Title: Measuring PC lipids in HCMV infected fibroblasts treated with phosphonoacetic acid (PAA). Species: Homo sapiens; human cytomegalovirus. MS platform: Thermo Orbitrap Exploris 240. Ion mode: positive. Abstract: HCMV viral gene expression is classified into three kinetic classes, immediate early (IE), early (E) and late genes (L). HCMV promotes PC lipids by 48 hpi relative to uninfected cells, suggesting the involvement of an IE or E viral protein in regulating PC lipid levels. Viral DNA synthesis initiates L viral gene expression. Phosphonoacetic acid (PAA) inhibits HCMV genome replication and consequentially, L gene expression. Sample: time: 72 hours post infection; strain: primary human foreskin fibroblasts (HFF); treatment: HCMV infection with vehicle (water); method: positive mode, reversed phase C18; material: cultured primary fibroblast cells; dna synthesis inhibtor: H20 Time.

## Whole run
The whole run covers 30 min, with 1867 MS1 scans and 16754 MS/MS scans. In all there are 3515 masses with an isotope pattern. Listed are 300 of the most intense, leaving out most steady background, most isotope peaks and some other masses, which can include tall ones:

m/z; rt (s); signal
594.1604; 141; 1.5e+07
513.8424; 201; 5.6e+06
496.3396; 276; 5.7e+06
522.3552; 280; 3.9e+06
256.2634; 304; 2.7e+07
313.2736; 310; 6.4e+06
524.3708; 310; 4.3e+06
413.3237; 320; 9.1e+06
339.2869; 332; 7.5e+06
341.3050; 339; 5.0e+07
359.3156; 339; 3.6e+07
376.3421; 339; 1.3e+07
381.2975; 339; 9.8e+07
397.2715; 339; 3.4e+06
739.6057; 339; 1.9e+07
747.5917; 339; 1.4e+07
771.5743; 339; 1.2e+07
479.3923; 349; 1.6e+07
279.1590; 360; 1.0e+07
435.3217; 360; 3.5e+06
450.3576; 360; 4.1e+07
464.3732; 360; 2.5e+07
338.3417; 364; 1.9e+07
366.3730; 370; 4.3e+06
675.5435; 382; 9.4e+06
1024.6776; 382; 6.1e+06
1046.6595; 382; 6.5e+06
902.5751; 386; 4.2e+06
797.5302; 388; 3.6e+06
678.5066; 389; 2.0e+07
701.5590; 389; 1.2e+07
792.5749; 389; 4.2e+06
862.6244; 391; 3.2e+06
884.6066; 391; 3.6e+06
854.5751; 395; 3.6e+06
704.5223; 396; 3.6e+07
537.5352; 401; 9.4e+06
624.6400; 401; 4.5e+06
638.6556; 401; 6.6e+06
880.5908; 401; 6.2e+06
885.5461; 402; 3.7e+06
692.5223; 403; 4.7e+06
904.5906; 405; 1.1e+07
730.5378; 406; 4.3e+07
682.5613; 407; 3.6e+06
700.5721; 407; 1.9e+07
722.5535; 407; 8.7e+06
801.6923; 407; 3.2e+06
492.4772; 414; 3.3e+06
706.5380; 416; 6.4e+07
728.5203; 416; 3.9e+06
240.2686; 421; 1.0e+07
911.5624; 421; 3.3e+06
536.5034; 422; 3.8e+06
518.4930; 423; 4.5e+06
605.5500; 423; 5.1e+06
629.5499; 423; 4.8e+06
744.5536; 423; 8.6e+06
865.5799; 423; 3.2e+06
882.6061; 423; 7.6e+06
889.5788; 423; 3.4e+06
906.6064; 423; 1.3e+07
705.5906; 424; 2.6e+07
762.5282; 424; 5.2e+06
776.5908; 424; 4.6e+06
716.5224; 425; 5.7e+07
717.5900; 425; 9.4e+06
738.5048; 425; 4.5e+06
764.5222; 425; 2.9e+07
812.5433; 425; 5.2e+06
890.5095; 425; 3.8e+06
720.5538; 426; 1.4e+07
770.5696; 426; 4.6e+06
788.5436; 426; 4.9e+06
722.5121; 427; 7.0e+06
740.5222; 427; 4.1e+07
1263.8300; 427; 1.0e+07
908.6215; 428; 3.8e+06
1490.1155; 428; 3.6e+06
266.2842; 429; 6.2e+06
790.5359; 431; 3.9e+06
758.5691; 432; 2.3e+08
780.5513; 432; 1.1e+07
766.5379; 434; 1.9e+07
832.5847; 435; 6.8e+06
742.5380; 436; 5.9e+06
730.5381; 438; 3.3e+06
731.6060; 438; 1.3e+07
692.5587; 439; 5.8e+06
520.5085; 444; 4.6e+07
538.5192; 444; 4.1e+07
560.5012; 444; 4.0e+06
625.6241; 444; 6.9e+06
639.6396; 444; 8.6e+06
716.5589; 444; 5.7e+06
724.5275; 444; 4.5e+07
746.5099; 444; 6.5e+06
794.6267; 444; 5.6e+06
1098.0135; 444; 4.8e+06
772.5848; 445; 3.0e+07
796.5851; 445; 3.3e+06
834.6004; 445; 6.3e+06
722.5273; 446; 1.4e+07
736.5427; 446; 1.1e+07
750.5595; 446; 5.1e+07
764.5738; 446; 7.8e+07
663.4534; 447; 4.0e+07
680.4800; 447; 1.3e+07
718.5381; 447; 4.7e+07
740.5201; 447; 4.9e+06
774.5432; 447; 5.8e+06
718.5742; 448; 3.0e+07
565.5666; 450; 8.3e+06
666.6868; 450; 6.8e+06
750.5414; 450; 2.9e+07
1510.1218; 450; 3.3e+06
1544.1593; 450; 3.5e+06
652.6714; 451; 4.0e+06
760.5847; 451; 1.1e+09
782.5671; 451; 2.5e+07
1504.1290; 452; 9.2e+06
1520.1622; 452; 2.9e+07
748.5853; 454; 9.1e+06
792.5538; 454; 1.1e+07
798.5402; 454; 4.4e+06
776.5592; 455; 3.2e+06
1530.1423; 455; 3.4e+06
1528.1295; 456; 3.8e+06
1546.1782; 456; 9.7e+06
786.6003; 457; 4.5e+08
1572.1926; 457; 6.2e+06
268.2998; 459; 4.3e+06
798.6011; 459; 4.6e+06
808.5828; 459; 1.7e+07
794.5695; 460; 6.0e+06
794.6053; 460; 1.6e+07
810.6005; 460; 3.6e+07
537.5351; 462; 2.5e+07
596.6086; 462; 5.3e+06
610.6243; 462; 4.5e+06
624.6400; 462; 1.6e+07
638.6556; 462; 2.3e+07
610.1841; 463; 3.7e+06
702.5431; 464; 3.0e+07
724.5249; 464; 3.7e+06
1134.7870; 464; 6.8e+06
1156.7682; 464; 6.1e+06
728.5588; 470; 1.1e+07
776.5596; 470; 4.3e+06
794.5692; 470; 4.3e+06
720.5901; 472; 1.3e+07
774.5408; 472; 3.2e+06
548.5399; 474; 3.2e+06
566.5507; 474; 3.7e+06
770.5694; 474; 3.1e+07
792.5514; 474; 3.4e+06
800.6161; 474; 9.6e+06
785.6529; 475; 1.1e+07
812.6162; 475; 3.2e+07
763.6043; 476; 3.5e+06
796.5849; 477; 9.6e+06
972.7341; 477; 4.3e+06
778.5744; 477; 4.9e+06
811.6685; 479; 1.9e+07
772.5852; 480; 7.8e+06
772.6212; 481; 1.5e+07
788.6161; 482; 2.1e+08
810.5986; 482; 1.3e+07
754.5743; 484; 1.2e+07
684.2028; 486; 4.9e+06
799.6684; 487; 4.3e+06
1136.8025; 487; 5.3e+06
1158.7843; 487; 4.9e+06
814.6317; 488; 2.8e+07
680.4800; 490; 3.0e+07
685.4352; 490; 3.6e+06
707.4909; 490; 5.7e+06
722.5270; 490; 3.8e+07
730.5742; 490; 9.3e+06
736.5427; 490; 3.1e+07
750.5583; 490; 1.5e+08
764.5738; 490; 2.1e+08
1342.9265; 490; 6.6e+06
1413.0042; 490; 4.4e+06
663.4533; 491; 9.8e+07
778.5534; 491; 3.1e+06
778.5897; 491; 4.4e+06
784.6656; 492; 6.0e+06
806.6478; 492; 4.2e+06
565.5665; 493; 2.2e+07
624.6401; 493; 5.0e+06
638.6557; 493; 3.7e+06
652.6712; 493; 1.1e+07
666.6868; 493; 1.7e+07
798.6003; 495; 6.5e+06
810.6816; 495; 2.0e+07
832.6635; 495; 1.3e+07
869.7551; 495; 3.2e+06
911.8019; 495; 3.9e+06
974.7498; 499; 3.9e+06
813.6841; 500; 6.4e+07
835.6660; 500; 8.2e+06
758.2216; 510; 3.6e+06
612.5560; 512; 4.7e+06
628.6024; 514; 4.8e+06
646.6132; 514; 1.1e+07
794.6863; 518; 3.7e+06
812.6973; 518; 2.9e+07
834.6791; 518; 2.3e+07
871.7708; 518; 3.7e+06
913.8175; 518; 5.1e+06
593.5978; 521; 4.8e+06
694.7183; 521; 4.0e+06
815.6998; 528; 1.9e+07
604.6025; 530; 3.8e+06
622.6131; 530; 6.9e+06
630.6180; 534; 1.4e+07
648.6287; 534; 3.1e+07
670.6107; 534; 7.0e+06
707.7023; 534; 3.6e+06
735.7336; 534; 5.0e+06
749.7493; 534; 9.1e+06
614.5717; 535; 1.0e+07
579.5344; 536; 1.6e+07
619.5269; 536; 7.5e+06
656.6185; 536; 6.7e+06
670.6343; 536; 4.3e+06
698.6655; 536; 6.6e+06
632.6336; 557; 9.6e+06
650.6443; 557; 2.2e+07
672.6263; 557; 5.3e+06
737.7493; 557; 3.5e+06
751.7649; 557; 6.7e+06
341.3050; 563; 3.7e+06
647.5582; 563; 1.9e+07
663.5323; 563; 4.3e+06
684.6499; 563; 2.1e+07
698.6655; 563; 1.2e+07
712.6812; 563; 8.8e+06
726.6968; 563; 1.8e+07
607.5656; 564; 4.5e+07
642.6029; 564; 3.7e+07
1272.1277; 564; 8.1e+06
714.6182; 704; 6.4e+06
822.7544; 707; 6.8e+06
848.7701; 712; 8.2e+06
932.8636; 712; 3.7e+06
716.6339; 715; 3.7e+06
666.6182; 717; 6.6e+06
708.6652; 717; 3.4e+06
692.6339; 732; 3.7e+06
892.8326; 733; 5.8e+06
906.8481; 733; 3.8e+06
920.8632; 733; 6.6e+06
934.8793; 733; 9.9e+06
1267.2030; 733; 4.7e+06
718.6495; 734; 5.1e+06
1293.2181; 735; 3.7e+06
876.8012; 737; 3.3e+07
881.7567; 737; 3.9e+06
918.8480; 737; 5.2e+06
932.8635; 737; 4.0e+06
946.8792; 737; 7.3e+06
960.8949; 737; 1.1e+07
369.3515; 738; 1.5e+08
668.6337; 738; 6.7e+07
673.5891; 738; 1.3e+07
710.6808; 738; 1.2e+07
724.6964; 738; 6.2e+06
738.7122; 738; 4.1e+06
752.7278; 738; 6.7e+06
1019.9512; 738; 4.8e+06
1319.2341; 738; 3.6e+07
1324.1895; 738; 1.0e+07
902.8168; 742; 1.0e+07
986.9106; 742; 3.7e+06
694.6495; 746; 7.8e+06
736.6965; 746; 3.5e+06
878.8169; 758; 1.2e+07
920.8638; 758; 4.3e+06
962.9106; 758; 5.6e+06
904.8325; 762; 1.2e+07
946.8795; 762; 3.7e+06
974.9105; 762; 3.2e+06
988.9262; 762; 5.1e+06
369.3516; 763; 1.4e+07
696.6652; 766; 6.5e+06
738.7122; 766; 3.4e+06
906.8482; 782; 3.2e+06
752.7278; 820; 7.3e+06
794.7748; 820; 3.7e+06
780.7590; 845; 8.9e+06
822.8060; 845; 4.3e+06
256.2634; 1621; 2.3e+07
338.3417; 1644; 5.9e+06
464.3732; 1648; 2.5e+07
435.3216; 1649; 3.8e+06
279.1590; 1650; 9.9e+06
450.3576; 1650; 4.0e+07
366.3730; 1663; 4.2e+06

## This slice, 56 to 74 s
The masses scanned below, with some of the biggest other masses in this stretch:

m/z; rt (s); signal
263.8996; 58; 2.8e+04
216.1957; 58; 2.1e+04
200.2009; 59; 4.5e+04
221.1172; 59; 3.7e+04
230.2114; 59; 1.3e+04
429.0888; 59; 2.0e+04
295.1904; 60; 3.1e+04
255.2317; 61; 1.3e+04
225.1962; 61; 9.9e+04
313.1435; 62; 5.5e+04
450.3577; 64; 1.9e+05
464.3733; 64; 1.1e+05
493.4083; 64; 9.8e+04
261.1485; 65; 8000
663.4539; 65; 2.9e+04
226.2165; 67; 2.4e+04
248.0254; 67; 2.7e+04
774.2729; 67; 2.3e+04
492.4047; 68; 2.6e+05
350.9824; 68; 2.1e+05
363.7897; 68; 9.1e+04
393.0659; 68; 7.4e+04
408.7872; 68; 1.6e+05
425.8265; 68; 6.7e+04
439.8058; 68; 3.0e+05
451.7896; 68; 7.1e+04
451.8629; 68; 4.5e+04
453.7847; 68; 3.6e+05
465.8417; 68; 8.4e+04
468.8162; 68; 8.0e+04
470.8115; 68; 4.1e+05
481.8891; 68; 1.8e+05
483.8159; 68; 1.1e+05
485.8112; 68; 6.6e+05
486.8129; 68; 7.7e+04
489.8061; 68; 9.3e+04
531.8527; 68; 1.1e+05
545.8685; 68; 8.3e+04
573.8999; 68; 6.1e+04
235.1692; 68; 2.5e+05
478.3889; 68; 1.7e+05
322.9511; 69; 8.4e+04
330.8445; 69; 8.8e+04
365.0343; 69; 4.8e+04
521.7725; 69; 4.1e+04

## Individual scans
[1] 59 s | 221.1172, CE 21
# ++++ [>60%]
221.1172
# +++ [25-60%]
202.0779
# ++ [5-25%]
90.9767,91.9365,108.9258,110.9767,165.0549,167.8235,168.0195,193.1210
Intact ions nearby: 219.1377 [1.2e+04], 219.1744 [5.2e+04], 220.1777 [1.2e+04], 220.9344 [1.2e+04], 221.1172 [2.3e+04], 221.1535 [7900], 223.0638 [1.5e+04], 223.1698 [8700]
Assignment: Ion formula probably C13H17O3+. This scan alone may not settle the call.

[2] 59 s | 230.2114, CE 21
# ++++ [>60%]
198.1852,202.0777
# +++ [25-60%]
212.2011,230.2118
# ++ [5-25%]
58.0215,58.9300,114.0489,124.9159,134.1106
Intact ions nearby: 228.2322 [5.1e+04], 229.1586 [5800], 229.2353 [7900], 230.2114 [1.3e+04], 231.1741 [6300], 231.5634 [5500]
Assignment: Ion formula probably C13H28NO2+.

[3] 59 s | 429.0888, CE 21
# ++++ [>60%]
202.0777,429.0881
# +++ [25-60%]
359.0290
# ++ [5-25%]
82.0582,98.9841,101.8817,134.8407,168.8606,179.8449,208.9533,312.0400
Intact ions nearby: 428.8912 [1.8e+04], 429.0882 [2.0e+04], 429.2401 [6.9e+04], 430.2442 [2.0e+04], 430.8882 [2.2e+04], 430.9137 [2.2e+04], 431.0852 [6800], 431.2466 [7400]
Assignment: Likely siloxane background ion. This scan alone may not settle the call. The spectrum may be mixed.

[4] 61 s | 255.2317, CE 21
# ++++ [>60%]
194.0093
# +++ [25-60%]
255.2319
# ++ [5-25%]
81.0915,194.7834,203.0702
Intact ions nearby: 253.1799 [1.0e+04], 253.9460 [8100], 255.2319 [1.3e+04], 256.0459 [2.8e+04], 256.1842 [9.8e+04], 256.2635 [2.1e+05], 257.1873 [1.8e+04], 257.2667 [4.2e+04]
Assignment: Ion formula probably C16H31O2+. Some main peaks are unassigned, so the spectrum may be mixed.

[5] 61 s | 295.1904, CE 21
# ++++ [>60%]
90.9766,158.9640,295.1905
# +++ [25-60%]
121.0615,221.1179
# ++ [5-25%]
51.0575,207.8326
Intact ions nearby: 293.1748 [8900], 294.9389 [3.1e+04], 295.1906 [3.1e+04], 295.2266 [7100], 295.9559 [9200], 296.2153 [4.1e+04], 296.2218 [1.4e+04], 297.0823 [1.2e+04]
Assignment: Ion formula probably C17H27O4+. Another ion of the same compound would help confirm this. Some main peaks are unassigned, so the spectrum may be mixed. The spectrum may be mixed.

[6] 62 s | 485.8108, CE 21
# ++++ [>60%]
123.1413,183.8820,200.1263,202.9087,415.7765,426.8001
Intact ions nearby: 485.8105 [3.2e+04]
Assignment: Likely inorganic or metal-containing ion.

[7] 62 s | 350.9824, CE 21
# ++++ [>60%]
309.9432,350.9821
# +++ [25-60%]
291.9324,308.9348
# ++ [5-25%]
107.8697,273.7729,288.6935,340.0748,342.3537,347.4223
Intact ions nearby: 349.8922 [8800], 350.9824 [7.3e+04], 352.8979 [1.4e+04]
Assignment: Likely inorganic or metal-containing ion.

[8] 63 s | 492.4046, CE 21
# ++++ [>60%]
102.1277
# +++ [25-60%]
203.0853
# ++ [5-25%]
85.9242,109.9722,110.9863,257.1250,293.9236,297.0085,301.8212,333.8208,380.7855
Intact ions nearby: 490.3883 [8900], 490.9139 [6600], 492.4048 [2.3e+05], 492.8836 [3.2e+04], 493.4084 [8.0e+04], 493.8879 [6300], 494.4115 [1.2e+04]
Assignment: Ion formula probably C30H54NO4+.
Annotated peaks: 102.1277 = C6H16N+

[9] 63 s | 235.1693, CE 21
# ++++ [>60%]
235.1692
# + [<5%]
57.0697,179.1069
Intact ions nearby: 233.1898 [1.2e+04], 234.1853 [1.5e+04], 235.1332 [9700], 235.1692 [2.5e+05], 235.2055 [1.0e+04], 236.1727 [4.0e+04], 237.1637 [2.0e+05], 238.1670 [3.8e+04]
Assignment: Likely 3,5-Ditert-butyl-4-hydroxybenzaldehyde, CC(C)(C)c1cc(C=O)cc(C(C)(C)C)c1O (C15H22O2, [M+H]+).
Ranked candidates for C15H22O2 [M+H]+: 3,5-Ditert-butyl-4-hydroxybenzaldehyde, CC(C)(C)c1cc(C=O)cc(C(C)(C)C)c1O, p=0.88; 3,5-Di-tert-butylsalicylaldehyde, CC(C)(C)c1cc(C=O)c(O)c(C(C)(C)C)c1, p=0.06; not listed, p=0.06
Annotated peaks: 57.0697 = C4H9+; 179.1069 = C11H15O2+; 235.1692 = precursor

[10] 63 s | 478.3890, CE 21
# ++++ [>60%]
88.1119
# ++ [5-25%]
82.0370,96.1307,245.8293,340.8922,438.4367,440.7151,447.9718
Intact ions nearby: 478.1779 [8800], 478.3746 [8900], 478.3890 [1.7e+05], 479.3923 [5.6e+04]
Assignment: Ion formula probably C29H52NO4+. Some main peaks are unassigned, so the spectrum may be mixed.

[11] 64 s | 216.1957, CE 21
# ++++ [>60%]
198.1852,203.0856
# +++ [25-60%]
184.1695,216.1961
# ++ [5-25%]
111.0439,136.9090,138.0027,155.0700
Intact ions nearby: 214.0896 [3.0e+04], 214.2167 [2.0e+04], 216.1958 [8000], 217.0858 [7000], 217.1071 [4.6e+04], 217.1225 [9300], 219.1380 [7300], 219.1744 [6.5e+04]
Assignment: C12H26NO2+; most likely C12H25NO2 as [M+H]+. No structure assigned.

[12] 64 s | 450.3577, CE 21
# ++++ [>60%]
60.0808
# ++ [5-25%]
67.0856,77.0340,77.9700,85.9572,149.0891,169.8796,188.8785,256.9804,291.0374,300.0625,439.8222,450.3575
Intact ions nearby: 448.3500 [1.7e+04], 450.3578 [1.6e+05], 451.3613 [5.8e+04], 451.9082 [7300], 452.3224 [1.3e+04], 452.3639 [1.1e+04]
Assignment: Ion formula probably C27H48NO4+. This scan alone may not settle the call.
Annotated peaks: 60.0808 = C3H10N+; 450.3575 = precursor

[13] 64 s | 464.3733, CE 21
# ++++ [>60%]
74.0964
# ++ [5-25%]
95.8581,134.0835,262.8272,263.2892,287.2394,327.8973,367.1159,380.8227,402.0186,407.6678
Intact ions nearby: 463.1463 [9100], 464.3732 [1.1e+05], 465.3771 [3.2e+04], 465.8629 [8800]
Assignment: Ion formula probably C28H50NO4+. Some main peaks are unassigned, so the spectrum may be mixed.

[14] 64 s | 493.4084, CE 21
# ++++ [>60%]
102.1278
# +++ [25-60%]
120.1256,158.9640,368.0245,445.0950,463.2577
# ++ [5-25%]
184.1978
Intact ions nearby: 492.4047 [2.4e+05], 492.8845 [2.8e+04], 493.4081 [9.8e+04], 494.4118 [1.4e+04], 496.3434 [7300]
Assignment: Ion formula probably C30H54NO4+. What was isolated is the M+1 isotope of that ion.

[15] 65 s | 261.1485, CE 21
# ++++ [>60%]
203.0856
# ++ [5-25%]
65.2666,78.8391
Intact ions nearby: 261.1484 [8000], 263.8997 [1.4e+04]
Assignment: Ion formula probably C16H21O3+. Another ion of the same compound would help confirm this. Some main peaks are unassigned, so the spectrum may be mixed.

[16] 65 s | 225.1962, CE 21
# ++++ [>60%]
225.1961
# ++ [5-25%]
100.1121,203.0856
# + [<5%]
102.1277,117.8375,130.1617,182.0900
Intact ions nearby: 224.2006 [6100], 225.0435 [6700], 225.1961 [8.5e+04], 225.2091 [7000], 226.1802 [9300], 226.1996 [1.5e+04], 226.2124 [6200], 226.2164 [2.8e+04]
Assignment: Ion formula probably C13H25N2O+.

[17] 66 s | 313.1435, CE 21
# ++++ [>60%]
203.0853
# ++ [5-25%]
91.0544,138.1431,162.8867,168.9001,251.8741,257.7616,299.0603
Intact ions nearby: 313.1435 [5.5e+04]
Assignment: C19H21O4+; most likely C19H20O4 as [M+H]+. No structure assigned.
Annotated peaks: 91.0544 = C7H7+; 203.0853 = C16H11+

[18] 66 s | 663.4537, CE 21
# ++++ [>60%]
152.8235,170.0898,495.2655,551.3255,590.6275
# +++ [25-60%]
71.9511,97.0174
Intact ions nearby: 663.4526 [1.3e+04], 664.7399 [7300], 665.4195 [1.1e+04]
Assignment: [M+H]+ of C42H63O4P; best candidate, uncertain: Tris(2,4-di-tert-butylphenyl)phosphate, CC(C)(C)c1ccc(OP(=O)(Oc2ccc(C(C)(C)C)cc2C(C)(C)C)Oc2ccc(C(C)(C)C)cc2C(C)(C)C)c(C(C)(C)C)c1. Some main peaks are unassigned, so the spectrum may be mixed.

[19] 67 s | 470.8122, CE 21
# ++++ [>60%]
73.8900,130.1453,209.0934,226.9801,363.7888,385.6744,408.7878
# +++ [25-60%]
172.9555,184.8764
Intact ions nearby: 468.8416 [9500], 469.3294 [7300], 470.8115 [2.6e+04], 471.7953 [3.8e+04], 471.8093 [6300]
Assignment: Likely inorganic or metal-containing ion.

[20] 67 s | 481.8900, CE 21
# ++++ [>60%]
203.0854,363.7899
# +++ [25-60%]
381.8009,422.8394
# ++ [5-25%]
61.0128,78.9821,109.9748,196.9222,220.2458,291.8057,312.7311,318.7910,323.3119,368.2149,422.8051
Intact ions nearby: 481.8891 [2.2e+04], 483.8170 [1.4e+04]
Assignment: Likely inorganic or metal-containing ion.

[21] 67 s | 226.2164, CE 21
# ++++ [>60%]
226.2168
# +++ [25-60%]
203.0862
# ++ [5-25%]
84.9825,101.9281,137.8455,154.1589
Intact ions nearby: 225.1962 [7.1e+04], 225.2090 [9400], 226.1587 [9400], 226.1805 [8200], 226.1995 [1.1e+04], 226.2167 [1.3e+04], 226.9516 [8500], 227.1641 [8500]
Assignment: Ion formula probably C14H28NO+. This scan alone may not settle the call. The spectrum may be mixed.

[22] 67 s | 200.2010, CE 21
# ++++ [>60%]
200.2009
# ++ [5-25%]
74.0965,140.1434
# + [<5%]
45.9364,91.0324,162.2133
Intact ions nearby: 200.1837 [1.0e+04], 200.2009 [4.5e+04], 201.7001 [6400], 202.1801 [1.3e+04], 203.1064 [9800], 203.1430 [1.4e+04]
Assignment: C12H26NO+; most likely C12H25NO as [M+H]+. No structure assigned.
Annotated peaks: 74.0965 = C4H12N+; 140.1434 = C9H18N+; 200.2009 = precursor

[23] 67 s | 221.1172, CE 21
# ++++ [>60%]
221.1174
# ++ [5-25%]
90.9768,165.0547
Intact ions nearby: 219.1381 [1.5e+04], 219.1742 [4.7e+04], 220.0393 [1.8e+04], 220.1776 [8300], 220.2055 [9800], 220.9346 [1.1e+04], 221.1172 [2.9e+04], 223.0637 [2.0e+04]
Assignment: Ion formula probably C13H17O3+. May be an in-source fragment.

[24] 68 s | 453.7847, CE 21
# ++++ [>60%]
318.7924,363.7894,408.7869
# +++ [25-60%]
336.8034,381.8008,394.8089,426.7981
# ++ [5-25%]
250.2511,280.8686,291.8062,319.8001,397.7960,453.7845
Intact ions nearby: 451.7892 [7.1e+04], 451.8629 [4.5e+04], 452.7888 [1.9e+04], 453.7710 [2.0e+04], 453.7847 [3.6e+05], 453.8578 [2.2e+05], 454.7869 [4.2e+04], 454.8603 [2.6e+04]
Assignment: Likely inorganic or metal-containing ion.

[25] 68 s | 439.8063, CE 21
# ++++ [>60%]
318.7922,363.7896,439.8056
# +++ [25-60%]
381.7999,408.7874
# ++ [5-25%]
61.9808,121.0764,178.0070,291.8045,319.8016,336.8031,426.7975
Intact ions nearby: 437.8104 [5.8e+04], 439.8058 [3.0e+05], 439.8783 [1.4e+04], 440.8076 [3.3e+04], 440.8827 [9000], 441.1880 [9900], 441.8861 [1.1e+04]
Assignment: Likely inorganic or metal-containing ion.

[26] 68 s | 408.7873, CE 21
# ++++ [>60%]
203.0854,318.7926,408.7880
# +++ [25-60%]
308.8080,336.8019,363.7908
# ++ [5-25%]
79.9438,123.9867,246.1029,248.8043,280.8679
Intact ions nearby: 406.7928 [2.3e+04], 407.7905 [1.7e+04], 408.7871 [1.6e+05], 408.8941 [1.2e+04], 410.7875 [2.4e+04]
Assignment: Likely inorganic or metal-containing ion.

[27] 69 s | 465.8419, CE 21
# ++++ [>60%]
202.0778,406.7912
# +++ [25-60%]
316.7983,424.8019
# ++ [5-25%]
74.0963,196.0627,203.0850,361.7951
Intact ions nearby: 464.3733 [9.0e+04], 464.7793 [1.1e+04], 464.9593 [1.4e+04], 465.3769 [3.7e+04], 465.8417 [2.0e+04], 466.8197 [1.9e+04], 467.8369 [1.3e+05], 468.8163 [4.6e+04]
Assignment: Likely inorganic or metal-containing ion. The spectrum may be mixed.

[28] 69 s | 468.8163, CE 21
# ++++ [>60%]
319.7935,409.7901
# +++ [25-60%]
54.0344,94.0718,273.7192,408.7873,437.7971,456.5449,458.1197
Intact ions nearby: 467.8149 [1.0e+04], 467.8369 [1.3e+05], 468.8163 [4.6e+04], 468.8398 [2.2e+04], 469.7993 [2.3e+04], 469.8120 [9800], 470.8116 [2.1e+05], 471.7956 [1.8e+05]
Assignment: Likely inorganic or metal-containing ion.

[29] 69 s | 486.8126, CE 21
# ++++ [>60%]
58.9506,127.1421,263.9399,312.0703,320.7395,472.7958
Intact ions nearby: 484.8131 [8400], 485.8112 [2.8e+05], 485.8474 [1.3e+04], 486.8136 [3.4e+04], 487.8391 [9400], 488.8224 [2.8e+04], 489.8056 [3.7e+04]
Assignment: Likely inorganic or metal-containing ion.

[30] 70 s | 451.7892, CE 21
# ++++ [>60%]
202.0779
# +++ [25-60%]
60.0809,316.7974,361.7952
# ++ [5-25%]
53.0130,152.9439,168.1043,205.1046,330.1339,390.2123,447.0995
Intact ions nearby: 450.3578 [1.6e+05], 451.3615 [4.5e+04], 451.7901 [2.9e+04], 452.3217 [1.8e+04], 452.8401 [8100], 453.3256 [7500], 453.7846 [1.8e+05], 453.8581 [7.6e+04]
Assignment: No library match. No formula scored well. The spectrum may be mixed.

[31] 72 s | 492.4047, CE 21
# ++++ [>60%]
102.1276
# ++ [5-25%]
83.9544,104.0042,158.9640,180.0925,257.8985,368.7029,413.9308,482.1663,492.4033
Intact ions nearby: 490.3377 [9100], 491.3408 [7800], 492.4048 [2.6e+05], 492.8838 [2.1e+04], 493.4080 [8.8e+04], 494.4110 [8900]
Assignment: [M+H]+ of C30H53NO4; a weak lead is CCCCCCNC(=O)CCC(C)C1CCC2C3C(O)CC4CC(O)CCC4(C)C3CC(O)C12C or something close to it. This scan alone may not settle the call.
Ranked candidates for C30H53NO4 [M+H]+: CCCCCCNC(=O)CCC(C)C1CCC2C3C(O)CC4CC(O)CCC4(C)C3CC(O)C12C, p=0.36; CCCCCCNC(=O)CCC(C)C1CCC2C3C(O)C(O)C4CC(O)CCC4(C)C3CCC12C (in silico), p=0.05; not listed, p=0.59
Annotated peaks: 102.1276 = C6H16N+; 492.4033 = precursor

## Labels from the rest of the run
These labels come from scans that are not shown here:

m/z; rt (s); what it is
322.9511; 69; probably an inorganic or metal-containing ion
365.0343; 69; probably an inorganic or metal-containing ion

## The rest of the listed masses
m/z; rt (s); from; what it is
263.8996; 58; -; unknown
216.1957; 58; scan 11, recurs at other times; probably C12H25NO2 [M+H]+ (perhaps background, or a peak's tail)
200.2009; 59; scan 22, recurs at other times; probably C12H25NO [M+H]+ (perhaps background, or a peak's tail)
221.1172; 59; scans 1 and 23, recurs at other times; tentatively C13H17O3+ (perhaps background, or a peak's tail)
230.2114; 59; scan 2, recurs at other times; tentatively C13H28NO2+ (perhaps background, or a peak's tail)
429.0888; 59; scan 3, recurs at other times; probably a siloxane background ion (perhaps background, or a peak's tail)
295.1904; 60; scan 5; tentatively C17H27O4+ (the spectrum may be mixed)
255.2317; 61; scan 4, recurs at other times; tentatively C16H31O2+ (the spectrum may be mixed) (perhaps background, or a peak's tail)
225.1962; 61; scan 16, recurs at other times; tentatively C13H25N2O+ (perhaps background, or a peak's tail)
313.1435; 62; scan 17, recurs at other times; probably C19H20O4 [M+H]+ (perhaps background, or a peak's tail)
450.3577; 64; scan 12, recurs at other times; tentatively C27H48NO4+ (perhaps background, or a peak's tail)
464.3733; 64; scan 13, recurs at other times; tentatively C28H50NO4+ (the spectrum may be mixed) (perhaps background, or a peak's tail)
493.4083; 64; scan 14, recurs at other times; perhaps an isotope peak of C30H54NO4+ (perhaps background, or a peak's tail)
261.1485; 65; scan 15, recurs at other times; tentatively C16H21O3+ (the spectrum may be mixed) (perhaps background, or a peak's tail)
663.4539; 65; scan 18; tentatively Tris(2,4-di-tert-butylphenyl)phosphate, C42H63O4P [M+H]+ (the spectrum may be mixed), usually a lab contaminant
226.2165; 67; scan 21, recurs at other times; tentatively C14H28NO+ (the spectrum may be mixed) (perhaps background, or a peak's tail)
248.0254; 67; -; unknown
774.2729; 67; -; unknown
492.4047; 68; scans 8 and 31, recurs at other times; tentatively CCCCCCNC(=O)CCC(C)C1CCC2C3C(O)CC4CC(O)CCC4(C)C3CC(O)C12C or an isomer, C30H53NO4 [M+H]+ (perhaps background, or a peak's tail)
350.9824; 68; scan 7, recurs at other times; probably an inorganic or metal-containing ion (perhaps background, or a peak's tail)
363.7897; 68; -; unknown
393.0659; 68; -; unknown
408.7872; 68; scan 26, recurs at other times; probably an inorganic or metal-containing ion (perhaps background, or a peak's tail)
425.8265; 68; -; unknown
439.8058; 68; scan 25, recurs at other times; probably an inorganic or metal-containing ion (perhaps background, or a peak's tail)
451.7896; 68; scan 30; unknown
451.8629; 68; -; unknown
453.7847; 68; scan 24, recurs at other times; probably an inorganic or metal-containing ion (perhaps background, or a peak's tail)
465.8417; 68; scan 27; probably an inorganic or metal-containing ion
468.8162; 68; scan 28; probably an inorganic or metal-containing ion
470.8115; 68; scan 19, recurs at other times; probably an inorganic or metal-containing ion (perhaps background, or a peak's tail)
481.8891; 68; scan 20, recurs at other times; probably an inorganic or metal-containing ion (perhaps background, or a peak's tail)
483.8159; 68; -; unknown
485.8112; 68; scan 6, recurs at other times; probably an inorganic or metal-containing ion (perhaps background, or a peak's tail)
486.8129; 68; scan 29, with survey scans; probably an isotope peak of 485.8112
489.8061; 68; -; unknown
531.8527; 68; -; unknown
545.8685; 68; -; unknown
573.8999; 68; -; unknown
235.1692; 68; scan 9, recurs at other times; likely 3,5-Ditert-butyl-4-hydroxybenzaldehyde, C15H22O2 [M+H]+, usually a lab contaminant (perhaps background, or a peak's tail)
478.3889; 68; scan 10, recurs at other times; tentatively C29H52NO4+ (the spectrum may be mixed) (perhaps background, or a peak's tail)
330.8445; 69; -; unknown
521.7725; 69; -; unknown